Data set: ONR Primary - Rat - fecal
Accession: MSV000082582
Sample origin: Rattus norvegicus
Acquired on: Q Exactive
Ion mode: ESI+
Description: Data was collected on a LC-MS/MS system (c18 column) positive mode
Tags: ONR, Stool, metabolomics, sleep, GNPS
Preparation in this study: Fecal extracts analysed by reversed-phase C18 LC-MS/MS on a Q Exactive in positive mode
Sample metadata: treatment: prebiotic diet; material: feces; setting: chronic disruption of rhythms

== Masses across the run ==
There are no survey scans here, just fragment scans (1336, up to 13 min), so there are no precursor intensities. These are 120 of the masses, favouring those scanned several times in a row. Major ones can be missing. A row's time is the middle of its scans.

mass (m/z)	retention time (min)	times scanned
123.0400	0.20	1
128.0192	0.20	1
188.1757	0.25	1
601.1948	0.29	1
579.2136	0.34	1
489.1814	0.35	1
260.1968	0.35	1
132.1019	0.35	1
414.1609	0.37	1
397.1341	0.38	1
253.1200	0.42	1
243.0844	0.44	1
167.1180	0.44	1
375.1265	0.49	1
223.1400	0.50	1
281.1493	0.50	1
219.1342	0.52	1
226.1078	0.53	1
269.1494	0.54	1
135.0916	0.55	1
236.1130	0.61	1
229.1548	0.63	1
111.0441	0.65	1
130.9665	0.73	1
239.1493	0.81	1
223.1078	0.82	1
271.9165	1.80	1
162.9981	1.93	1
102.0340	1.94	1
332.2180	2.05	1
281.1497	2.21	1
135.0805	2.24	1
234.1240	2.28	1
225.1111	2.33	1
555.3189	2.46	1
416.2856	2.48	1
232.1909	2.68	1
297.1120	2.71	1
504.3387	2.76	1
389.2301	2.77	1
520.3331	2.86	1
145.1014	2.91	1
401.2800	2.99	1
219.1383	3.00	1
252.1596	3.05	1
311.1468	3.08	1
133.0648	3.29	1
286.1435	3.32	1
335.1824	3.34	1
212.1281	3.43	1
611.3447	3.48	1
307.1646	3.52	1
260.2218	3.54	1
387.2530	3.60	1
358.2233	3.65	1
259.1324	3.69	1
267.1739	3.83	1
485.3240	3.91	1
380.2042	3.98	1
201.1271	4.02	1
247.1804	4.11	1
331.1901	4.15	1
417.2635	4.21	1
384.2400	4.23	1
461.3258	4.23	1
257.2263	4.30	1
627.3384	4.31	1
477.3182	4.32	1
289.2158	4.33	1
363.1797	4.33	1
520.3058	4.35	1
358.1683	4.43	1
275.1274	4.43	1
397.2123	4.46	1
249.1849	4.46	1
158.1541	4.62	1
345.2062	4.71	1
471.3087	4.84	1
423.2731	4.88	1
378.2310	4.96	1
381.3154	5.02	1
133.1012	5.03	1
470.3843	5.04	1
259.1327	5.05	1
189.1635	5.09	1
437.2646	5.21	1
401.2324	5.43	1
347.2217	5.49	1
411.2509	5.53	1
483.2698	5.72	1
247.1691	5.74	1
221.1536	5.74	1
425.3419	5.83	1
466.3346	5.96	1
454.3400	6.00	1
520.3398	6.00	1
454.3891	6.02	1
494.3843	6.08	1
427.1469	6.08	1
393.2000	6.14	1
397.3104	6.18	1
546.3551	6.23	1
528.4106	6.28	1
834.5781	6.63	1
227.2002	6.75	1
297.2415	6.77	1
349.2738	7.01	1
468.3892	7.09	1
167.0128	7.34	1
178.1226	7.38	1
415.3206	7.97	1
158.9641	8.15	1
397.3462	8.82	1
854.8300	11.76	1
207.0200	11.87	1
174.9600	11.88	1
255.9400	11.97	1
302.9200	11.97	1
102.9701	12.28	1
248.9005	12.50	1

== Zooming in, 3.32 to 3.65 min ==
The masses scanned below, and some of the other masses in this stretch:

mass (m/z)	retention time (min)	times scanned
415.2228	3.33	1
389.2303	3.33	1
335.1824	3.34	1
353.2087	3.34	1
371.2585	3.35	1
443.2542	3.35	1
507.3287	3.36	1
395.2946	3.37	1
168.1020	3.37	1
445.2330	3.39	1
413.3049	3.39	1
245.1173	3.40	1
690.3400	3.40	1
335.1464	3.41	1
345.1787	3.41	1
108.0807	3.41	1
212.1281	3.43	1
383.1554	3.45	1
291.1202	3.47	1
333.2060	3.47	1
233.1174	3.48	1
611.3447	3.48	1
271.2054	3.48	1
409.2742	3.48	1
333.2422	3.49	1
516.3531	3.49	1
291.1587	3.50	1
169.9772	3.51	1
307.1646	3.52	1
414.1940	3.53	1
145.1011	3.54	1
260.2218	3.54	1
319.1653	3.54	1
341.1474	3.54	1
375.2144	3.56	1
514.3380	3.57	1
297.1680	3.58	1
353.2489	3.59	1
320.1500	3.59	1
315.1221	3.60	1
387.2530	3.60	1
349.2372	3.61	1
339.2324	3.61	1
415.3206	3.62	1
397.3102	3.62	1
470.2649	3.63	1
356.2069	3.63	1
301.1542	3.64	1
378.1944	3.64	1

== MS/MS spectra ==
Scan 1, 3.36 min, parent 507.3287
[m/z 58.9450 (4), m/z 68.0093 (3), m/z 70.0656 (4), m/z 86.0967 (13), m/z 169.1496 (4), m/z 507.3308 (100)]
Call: By mass alone: 86.0967 C5H12N+, 70.0656 C4H8N+. No confident formula. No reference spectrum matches.

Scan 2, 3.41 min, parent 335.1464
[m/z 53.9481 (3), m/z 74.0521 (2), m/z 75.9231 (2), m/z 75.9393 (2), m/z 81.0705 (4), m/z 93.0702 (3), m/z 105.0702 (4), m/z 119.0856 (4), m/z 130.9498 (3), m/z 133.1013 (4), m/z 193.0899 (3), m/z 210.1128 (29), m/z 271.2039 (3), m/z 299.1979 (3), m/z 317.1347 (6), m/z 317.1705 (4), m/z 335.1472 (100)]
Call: Ion formula probably C16H24NaO6+. This ion alone may not settle the call.

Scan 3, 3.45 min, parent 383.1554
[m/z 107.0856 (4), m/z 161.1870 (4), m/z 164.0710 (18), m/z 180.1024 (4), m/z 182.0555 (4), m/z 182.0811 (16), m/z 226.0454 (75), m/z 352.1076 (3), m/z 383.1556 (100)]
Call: Tentative formulas, best first: C16H23N4O7+, score 0.09. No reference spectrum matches.

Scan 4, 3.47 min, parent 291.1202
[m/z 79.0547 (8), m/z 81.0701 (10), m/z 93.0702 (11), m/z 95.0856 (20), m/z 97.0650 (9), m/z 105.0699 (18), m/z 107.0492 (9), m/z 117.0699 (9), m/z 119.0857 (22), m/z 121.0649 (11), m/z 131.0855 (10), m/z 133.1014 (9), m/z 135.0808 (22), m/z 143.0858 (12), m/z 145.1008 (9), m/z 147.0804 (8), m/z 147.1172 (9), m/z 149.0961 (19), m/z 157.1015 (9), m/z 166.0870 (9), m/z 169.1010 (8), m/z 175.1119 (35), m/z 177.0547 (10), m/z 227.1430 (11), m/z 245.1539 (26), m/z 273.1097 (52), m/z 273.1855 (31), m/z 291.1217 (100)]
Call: Likely formula C14H20O5 ([M+Na]+, ion C14H20NaO5+). (p = 0.83).
Peak formulas, by exact mass:
- 79.0547 C6H7+
- 81.0701 C6H9+
- 93.0702 C7H9+
- 95.0856 C7H11+
- 97.0650 C6H9O+
- 105.0699 C8H9+
- 107.0492 C7H7O+
- 117.0699 C9H9+
- 119.0857 C9H11+
- 121.0649 C8H9O+
- 131.0855 C10H11+
- 133.1014 C10H13+
- 135.0808 C9H11O+
- 143.0858 C11H11+
- 145.1008 C11H13+
- 147.0804 C10H11O+
- 147.1172 C11H15+
- 149.0961 C10H13O+
- 157.1015 C12H13+
- 169.1010 C13H13+
- 175.1119 C12H15O+
- 177.0547 C10H9O3+
- 273.1097 C14H18NaO4+ (H2O lost)
- 291.1217 C14H20NaO5+ (precursor)

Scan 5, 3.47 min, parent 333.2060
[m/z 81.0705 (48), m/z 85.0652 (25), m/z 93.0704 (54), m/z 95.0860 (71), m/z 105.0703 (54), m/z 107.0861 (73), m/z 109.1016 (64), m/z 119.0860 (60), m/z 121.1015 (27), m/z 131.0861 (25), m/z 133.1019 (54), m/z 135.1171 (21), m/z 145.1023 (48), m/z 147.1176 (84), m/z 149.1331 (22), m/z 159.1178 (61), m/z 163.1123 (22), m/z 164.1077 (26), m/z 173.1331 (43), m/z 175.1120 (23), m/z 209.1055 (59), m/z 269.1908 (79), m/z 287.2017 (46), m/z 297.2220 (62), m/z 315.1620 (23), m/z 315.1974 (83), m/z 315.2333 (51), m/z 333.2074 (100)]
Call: Likely formula C20H28O4 ([M+H]+, ion C20H29O4+). (p = 0.74).
Peak formulas, by exact mass:
- 81.0705 C6H9+
- 85.0652 C5H9O+
- 93.0704 C7H9+
- 95.0860 C7H11+
- 105.0703 C8H9+
- 107.0861 C8H11+
- 109.1016 C8H13+
- 119.0860 C9H11+
- 121.1015 C9H13+
- 131.0861 C10H11+
- 133.1019 C10H13+
- 135.1171 C10H15+
- 145.1023 C11H13+
- 147.1176 C11H15+
- 149.1331 C11H17+
- 159.1178 C12H15+
- 163.1123 C11H15O+
- 173.1331 C13H17+
- 175.1120 C12H15O+
- 269.1908 C19H25O+ (CH2O2 + H2O lost)
- 287.2017 C19H27O2+ (CH2O2 lost)
- 333.2074 C20H29O4+ (precursor)

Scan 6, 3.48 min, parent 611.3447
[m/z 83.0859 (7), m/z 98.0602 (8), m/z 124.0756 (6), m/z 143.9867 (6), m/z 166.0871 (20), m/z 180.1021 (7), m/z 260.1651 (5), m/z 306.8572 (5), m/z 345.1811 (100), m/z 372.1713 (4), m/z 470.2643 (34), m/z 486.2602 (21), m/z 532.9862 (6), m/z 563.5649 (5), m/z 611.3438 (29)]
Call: Likely formula C33H46N4O7 ([M+H]+, ion C33H47N4O7+). (p = 0.86). Likely class: Tetrapyrroles and derivatives.
Ranked candidates for C33H46N4O7 [M+H]+:
- CCC1C(C=C2NC(Cc3[nH]c(CC4NC(=O)C(C(C)O)=C4C)c(C)c3CCC(=O)O)=C(CCC(=O)O)C2C)NC(=O)C1C (9%)
- CCC1C(CC2=NC(Cc3[nH]c(CC4NC(=O)C(CCO)=C4C)c(C)c3CCC(=O)O)C(CCC(=O)O)=C2C)NC(=O)C1C (in silico) (7%)
- CCC1=C(C)C(Cc2[nH]c(Cc3[nH]c(CC4NC(=O)C(C)C4CCO)c(C)c3CCC(=O)O)c(CCC(=O)O)c2C)NC1=O (in silico) (4%)
- something else (80%)
Peak formulas, by exact mass:
- 83.0859 C6H11+
- 98.0602 C5H8NO+
- 124.0756 C7H10NO+
- 166.0871 C9H12NO2+
- 180.1021 C10H14NO2+
- 260.1651 C16H22NO2+
- 345.1811 C19H25N2O4+
- 470.2643 C26H36N3O5+
- 486.2602 C26H36N3O6+
- 611.3438 C33H47N4O7+ (precursor)

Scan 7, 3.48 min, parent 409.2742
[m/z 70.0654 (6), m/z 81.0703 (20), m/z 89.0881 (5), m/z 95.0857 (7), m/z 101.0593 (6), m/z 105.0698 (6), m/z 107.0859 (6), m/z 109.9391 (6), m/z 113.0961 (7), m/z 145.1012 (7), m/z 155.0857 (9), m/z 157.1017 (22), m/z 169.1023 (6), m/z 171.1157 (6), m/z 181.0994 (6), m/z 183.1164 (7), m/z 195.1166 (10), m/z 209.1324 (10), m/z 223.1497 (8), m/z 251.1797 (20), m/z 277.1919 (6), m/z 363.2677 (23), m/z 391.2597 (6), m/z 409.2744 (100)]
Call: By mass alone: 157.1017 C12H13+, 155.0857 C12H11+, 145.1012 C11H13+, 113.0961 C7H13O+, 107.0859 C8H11+, 105.0698 C8H9+, 95.0857 C7H11+, 81.0703 C6H9+, 70.0654 C4H8N+. No confident formula. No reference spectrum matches.

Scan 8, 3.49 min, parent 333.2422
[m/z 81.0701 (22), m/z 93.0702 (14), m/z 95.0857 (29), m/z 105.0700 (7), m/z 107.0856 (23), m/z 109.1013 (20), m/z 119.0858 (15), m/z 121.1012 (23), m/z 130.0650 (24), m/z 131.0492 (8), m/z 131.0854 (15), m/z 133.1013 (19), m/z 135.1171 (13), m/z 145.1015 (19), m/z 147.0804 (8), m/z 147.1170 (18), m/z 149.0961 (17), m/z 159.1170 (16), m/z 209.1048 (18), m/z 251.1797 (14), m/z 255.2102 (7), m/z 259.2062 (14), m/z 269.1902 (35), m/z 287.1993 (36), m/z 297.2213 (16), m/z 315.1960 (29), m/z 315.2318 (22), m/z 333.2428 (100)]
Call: Ion formula C21H33O3+; adduct and structure open. (p = 1.00).
Ranked candidates for C21H32O3 [M+H]+:
- Alfaxalone, CC(=O)C1CCC2C3CCC4CC(O)CCC4(C)C3C(=O)CC12C (14%)
- 5beta-dihydrodeoxycorticosterone, CC12CCC(=O)CC1CCC1C2CCC2(C)C(C(=O)CO)CCC12 (10%)
- CC(O)C1CCC2C3C(=O)C=C4CC(O)CCC4(C)C3CCC12C (7%)
- oxymetholone, CC12CC(=CO)C(=O)CC1CCC1C2CCC2(C)C1CCC2(C)O (5%)
- something else (64%)
Peak formulas, by exact mass:
- 81.0701 C6H9+
- 93.0702 C7H9+
- 95.0857 C7H11+
- 105.0700 C8H9+
- 107.0856 C8H11+
- 109.1013 C8H13+
- 119.0858 C9H11+
- 121.1012 C9H13+
- 131.0492 C9H7O+
- 131.0854 C10H11+
- 133.1013 C10H13+
- 135.1171 C10H15+
- 145.1015 C11H13+
- 147.0804 C10H11O+
- 147.1170 C11H15+
- 149.0961 C10H13O+
- 159.1170 C12H15+
- 251.1797 C19H23+
- 255.2102 C19H27+ (C2H6O3 lost)
- 259.2062 C18H27O+ (C3H6O2 lost)
- 269.1902 C19H25O+
- 297.2213 C21H29O+ (2 H2O lost)
- 315.2318 C21H31O2+ (H2O lost)
- 333.2428 C21H33O3+ (precursor)

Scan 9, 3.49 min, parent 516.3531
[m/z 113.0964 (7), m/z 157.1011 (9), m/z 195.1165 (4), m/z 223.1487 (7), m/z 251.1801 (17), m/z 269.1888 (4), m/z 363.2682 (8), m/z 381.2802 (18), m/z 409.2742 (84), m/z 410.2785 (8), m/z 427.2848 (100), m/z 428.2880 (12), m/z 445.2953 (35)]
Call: Likely formula C27H46O8 ([M+NH4]+, ion C27H50NO8+). (p = 0.88).
Peak formulas, by exact mass:
- 113.0964 C7H13O+
- 157.1011 C12H13+
- 195.1165 C15H15+
- 223.1487 C17H19+
- 251.1801 C19H23+
- 381.2802 C26H37O2+
- 427.2848 C27H39O4+
- 445.2953 C27H41O5+

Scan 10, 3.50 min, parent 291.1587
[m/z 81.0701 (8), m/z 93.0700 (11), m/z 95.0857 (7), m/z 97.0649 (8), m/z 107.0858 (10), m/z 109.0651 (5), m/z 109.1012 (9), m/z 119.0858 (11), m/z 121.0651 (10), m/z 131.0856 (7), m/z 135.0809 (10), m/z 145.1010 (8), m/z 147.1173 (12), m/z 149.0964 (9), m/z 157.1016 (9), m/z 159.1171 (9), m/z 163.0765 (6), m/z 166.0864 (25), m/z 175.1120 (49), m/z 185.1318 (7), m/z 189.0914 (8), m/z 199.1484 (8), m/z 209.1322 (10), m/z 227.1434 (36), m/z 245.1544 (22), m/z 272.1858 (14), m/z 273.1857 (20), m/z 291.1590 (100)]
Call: Ion formula probably C17H23O4+. (p = 0.72).
Peak formulas, by exact mass:
- 81.0701 C6H9+
- 93.0700 C7H9+
- 95.0857 C7H11+
- 97.0649 C6H9O+
- 107.0858 C8H11+
- 109.0651 C7H9O+
- 109.1012 C8H13+
- 119.0858 C9H11+
- 121.0651 C8H9O+
- 131.0856 C10H11+
- 135.0809 C9H11O+
- 145.1010 C11H13+
- 147.1173 C11H15+
- 149.0964 C10H13O+
- 157.1016 C12H13+
- 159.1171 C12H15+
- 163.0765 C10H11O2+
- 175.1120 C12H15O+
- 185.1318 C14H17+
- 189.0914 C12H13O2+
- 199.1484 C15H19+ (C2H4O4 lost)
- 209.1322 C16H17+
- 227.1434 C16H19O+ (CH2O2 + H2O lost)
- 245.1544 C16H21O2+ (CH2O2 lost)
- 291.1590 C17H23O4+ (precursor)

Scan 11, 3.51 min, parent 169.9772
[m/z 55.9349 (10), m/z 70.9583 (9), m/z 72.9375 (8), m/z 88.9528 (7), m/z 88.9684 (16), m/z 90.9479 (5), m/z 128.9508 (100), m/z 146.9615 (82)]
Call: Reads as inorganic or metal-containing ion. (p = 0.80)

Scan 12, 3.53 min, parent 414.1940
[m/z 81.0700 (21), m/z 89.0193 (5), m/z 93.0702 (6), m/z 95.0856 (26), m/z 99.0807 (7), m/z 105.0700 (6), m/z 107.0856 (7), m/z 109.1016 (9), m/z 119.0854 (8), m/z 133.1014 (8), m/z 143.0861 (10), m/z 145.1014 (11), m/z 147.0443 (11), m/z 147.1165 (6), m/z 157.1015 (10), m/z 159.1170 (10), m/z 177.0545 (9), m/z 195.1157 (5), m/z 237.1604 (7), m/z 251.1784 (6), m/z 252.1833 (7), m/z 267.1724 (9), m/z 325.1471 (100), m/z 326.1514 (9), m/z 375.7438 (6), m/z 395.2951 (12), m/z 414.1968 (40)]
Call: Ion formula probably C20H32NO6S+. This scan alone may not settle the call. (p = 0.71).
Peak formulas, by exact mass:
- 81.0700 C6H9+
- 93.0702 C7H9+
- 95.0856 C7H11+
- 99.0807 C6H11O+
- 105.0700 C8H9+
- 107.0856 C8H11+
- 109.1016 C8H13+
- 119.0854 C9H11+
- 133.1014 C10H13+
- 143.0861 C11H11+
- 145.1014 C11H13+
- 147.0443 C9H7O2+
- 147.1165 C11H15+
- 157.1015 C12H13+
- 159.1170 C12H15+
- 177.0545 C10H9O3+
- 325.1471 C17H25O4S+ (C3H7NO2 lost)
- 414.1968 C20H32NO6S+ (precursor)

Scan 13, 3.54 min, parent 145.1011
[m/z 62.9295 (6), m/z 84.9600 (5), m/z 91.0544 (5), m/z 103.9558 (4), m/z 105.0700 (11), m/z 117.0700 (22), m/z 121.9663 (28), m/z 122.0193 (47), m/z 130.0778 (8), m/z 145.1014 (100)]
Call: Ion formula C11H13+; adduct and structure open. This scan alone may not settle the call.

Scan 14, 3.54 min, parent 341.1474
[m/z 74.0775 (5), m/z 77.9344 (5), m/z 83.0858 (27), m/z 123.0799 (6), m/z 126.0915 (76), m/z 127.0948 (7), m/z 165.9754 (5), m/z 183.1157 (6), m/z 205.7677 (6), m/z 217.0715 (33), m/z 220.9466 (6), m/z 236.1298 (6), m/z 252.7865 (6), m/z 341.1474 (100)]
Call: Ion formula probably C17H22N2NaO4+. This scan alone may not settle the call. (p = 0.79).
Peak formulas, by exact mass:
- 83.0858 C6H11+
- 123.0799 C8H11O+
- 126.0915 C7H12NO+
- 217.0715 C10H12NNaO3+•
- 341.1474 C17H22N2NaO4+ (precursor)

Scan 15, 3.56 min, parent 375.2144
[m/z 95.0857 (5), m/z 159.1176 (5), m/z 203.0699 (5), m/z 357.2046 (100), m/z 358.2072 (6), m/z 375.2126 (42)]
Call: [M+Na]+ of C20H32O5; a weak lead is Prostaglandin E2, CCCCCC(O)C=CC1C(O)CC(=O)C1CC=CCCCC(=O)O or something close to it. (p = 0.59).
Ranked candidates for C20H32O5 [M+Na]+:
- Prostaglandin E2, CCCCCC(O)C=CC1C(O)CC(=O)C1CC=CCCCC(=O)O (34%)
- PGI2, CCCCCC(O)C=CC1C(O)CC2OC(=CCCCC(=O)O)CC21 (27%)
- Prostaglandin H2, CCCCCC(O)C=CC1C2CC(OO2)C1CC=CCCCC(=O)O (8%)
- something else (31%)
Peak formulas, by exact mass:
- 95.0857 C7H11+
- 159.1176 C12H15+
- 203.0699 C12H11O3+
- 357.2046 C20H30NaO4+ (H2O lost)
- 375.2126 C20H32NaO5+ (precursor)

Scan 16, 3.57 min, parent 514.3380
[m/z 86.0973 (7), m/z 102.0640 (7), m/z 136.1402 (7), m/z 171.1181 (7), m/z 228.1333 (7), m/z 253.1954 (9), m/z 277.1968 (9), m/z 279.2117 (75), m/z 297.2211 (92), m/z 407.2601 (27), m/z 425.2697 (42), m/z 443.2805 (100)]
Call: Likely formula C27H44O8 ([M+NH4]+, ion C27H48NO8+). (p = 0.76).
Peak formulas, by exact mass:
- 253.1954 C19H25+
- 279.2117 C21H27+
- 425.2697 C27H37O4+
- 443.2805 C27H39O5+

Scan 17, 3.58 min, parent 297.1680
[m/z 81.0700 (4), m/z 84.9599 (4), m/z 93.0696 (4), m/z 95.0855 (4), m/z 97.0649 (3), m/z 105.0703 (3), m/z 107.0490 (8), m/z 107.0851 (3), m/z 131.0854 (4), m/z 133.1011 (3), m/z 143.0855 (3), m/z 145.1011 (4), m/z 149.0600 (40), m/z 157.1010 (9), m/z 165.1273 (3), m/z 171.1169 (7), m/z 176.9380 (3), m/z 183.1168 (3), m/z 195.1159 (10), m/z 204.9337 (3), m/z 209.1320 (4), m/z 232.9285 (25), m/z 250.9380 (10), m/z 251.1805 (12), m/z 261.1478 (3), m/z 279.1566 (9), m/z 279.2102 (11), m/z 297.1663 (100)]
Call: Ion formula probably C14H26NaO5+. (p = 0.50).
Peak formulas, by exact mass:
- 81.0700 C6H9+
- 93.0696 C7H9+
- 95.0855 C7H11+
- 97.0649 C6H9O+
- 105.0703 C8H9+
- 107.0490 C7H7O+
- 107.0851 C8H11+
- 131.0854 C10H11+
- 133.1011 C10H13+
- 143.0855 C11H11+
- 145.1011 C11H13+
- 149.0600 C9H9O2+
- 157.1010 C12H13+
- 165.1273 C11H17O+
- 171.1169 C13H15+
- 279.1566 C14H24NaO4+ (H2O lost)
- 297.1663 C14H26NaO5+ (precursor)

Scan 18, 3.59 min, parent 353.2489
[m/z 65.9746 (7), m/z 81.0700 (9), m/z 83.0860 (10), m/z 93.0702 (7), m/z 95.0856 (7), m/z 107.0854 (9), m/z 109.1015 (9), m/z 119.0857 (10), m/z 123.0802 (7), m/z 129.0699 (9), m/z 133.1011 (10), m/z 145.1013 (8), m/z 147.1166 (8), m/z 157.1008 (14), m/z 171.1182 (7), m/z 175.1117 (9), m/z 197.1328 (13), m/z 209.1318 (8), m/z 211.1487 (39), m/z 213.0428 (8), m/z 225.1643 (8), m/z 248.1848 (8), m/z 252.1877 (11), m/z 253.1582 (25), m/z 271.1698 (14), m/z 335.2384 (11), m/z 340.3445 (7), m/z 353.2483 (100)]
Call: Ion formula probably C24H33O2+. (p = 0.55).
Peak formulas, by exact mass:
- 81.0700 C6H9+
- 83.0860 C6H11+
- 93.0702 C7H9+
- 95.0856 C7H11+
- 107.0854 C8H11+
- 109.1015 C8H13+
- 119.0857 C9H11+
- 123.0802 C8H11O+
- 129.0699 C10H9+
- 133.1011 C10H13+
- 145.1013 C11H13+
- 147.1166 C11H15+
- 157.1008 C12H13+
- 175.1117 C12H15O+
- 197.1328 C15H17+
- 209.1318 C16H17+
- 211.1487 C16H19+
- 225.1643 C17H21+
- 252.1877 C19H24+•
- 253.1582 C18H21O+
- 271.1698 C18H23O2+ (C6H10 lost)
- 335.2384 C24H31O+ (H2O lost)
- 353.2483 C24H33O2+ (precursor)

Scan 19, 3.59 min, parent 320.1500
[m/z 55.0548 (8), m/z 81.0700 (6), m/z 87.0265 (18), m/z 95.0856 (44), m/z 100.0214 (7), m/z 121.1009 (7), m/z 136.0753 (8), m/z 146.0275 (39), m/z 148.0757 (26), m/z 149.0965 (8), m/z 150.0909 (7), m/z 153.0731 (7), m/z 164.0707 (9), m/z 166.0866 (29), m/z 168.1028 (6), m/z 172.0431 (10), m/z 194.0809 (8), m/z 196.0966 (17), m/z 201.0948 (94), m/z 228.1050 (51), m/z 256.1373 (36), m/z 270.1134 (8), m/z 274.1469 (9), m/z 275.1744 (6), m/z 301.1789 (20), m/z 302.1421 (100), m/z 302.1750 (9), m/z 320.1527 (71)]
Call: By mass alone: 168.1028 C9H14NO2+, 149.0965 C10H13O+, 121.1009 C9H13+, 95.0856 C7H11+, 81.0700 C6H9+, 55.0548 C4H7+. No confident formula. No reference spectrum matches.

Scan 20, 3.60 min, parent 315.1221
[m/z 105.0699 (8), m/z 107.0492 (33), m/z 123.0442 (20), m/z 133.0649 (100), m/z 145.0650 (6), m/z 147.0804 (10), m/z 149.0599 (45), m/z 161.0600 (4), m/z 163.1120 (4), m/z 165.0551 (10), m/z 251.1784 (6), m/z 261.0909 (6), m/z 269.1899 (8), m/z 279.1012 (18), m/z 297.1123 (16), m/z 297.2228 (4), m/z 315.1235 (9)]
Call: Likely formula C18H18O5 ([M+H]+, ion C18H19O5+). (p = 0.96).
Ranked candidates for C18H18O5 [M+H]+:
- 5-Hydroxyenterolactone, O=C1OCC(Cc2cccc(O)c2)C1Cc1cc(O)cc(O)c1 (26%)
- 4'-Hydroxyenterolactone, O=C1OCC(Cc2ccc(O)c(O)c2)C1Cc1cccc(O)c1 (10%)
- 4-Hydroxyenterolactone, O=C1OCC(Cc2cccc(O)c2)C1Cc1ccc(O)c(O)c1 (8%)
- 6'-Hydroxyenterolactone, O=C1OCC(Cc2cc(O)ccc2O)C1Cc1cccc(O)c1 (4%)
- 6-Hydroxyenterolactone, O=C1OCC(Cc2cccc(O)c2)C1Cc1cc(O)ccc1O (4%)
- something else (48%)
Peak formulas, by exact mass:
- 105.0699 C8H9+
- 107.0492 C7H7O+
- 123.0442 C7H7O2+
- 133.0649 C9H9O+
- 145.0650 C10H9O+
- 147.0804 C10H11O+
- 149.0599 C9H9O2+
- 161.0600 C10H9O2+
- 163.1120 C11H15O+
- 165.0551 C9H9O3+
- 261.0909 C18H13O2+ (3 H2O lost)
- 279.1012 C18H15O3+ (2 H2O lost)
- 297.1123 C18H17O4+ (H2O lost)
- 315.1235 C18H19O5+ (precursor)

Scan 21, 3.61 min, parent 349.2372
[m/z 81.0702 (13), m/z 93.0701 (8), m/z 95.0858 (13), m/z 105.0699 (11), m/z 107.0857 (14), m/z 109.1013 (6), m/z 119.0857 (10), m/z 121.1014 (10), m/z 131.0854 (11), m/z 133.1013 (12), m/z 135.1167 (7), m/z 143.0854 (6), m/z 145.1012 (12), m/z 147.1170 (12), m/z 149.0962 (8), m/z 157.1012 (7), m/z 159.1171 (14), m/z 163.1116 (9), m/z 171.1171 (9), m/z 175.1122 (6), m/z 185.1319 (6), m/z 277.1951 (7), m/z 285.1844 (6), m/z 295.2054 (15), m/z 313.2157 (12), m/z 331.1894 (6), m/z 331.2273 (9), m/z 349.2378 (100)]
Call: Likely Alfadolone, CC12CC(=O)C3C(CCC4CC(O)CCC43C)C1CCC2C(=O)CO or a close isomer (C21H32O4, [M+H]+). (p = 0.82).
Ranked candidates for C21H32O4 [M+H]+:
- Alfadolone, CC12CC(=O)C3C(CCC4CC(O)CCC43C)C1CCC2C(=O)CO (44%)
- CC(=O)C1CCC2C3CCC4CC(O)C(O)CC4(C)C3C(=O)CC12C (14%)
- CC(=O)C1(O)CCC2C3CCC4CC(O)CCC4(C)C3C(=O)CC21C (13%)
- CC1(O)CCC2C(C1)C(=O)CC1C2CCC2(C)C(C(=O)CO)CCC12 (7%)
- something else (22%)
Peak formulas, by exact mass:
- 81.0702 C6H9+
- 93.0701 C7H9+
- 95.0858 C7H11+
- 105.0699 C8H9+
- 107.0857 C8H11+
- 109.1013 C8H13+
- 119.0857 C9H11+
- 121.1014 C9H13+
- 131.0854 C10H11+
- 133.1013 C10H13+
- 135.1167 C10H15+
- 143.0854 C11H11+
- 145.1012 C11H13+
- 147.1170 C11H15+
- 149.0962 C10H13O+
- 157.1012 C12H13+
- 159.1171 C12H15+
- 163.1116 C11H15O+
- 171.1171 C13H15+
- 175.1122 C12H15O+
- 185.1319 C14H17+
- 277.1951 C21H25+
- 285.1844 C19H25O2+
- 295.2054 C21H27O+ (3 H2O lost)
- 313.2157 C21H29O2+ (2 H2O lost)
- 331.2273 C21H31O3+ (H2O lost)
- 349.2378 C21H33O4+ (precursor)

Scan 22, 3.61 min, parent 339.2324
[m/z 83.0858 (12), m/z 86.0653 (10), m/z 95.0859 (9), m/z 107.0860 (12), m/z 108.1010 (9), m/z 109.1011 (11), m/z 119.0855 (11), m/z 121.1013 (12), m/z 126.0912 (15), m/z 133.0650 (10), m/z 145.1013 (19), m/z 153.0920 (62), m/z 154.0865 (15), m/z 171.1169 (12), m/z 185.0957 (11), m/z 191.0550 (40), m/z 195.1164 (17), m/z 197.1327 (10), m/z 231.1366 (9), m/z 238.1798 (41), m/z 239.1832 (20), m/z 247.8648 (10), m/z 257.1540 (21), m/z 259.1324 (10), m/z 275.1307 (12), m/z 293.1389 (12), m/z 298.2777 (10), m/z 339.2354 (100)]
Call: By mass alone: 171.1169 C13H15+, 145.1013 C11H13+, 121.1013 C9H13+, 119.0855 C9H11+, 109.1011 C8H13+, 107.0860 C8H11+, 95.0859 C7H11+, 83.0858 C6H11+. No confident formula. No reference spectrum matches.

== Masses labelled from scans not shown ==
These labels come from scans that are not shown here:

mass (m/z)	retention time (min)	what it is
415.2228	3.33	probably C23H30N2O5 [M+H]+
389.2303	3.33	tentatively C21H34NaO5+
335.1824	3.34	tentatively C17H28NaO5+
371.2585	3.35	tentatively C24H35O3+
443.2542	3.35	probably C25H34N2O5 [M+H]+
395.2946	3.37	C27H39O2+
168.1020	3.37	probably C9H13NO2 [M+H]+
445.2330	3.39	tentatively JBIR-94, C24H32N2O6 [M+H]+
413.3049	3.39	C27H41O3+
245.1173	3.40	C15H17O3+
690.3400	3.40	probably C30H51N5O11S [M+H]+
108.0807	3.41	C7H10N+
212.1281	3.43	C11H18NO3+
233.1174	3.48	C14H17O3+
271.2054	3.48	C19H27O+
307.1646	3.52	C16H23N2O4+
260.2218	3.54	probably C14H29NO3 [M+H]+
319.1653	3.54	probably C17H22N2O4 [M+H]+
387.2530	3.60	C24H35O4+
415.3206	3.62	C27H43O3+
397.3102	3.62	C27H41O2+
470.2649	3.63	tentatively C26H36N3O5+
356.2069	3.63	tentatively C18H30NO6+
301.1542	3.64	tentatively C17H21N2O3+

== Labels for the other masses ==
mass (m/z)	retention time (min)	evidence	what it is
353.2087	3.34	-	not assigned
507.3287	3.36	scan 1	not assigned
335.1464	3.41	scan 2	tentatively C16H24NaO6+
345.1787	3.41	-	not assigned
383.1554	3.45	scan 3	not assigned
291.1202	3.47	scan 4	probably C14H20O5 [M+Na]+
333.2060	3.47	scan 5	probably C20H28O4 [M+H]+
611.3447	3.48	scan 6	probably C33H46N4O7 [M+H]+
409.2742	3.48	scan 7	not assigned
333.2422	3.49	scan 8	C21H33O3+
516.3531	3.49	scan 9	probably C27H46O8 [M+NH4]+
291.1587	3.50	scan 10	tentatively C17H23O4+
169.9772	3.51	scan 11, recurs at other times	probably an inorganic or metal-containing ion (perhaps background, or a peak's tail)
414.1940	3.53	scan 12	tentatively C20H32NO6S+
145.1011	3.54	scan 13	probably C11H13+
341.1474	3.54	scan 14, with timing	probably [M+Na]+ of the molecule that gives 319.1653 (C17H22N2O4)
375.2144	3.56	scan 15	tentatively Prostaglandin E2 or an isomer, C20H32O5 [M+Na]+
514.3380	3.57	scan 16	probably C27H44O8 [M+NH4]+
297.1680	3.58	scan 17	tentatively C14H26NaO5+
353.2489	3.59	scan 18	tentatively C24H33O2+
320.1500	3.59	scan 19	not assigned
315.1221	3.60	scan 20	probably C18H18O5 [M+H]+
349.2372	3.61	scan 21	likely Alfadolone or an isomer, C21H32O4 [M+H]+
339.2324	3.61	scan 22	not assigned
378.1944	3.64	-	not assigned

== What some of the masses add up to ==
- At 3.54 min, 2 masses probably come from one molecule, C17H22N2O4: 319.1653 [M+H]+ and 341.1474 [M+Na]+.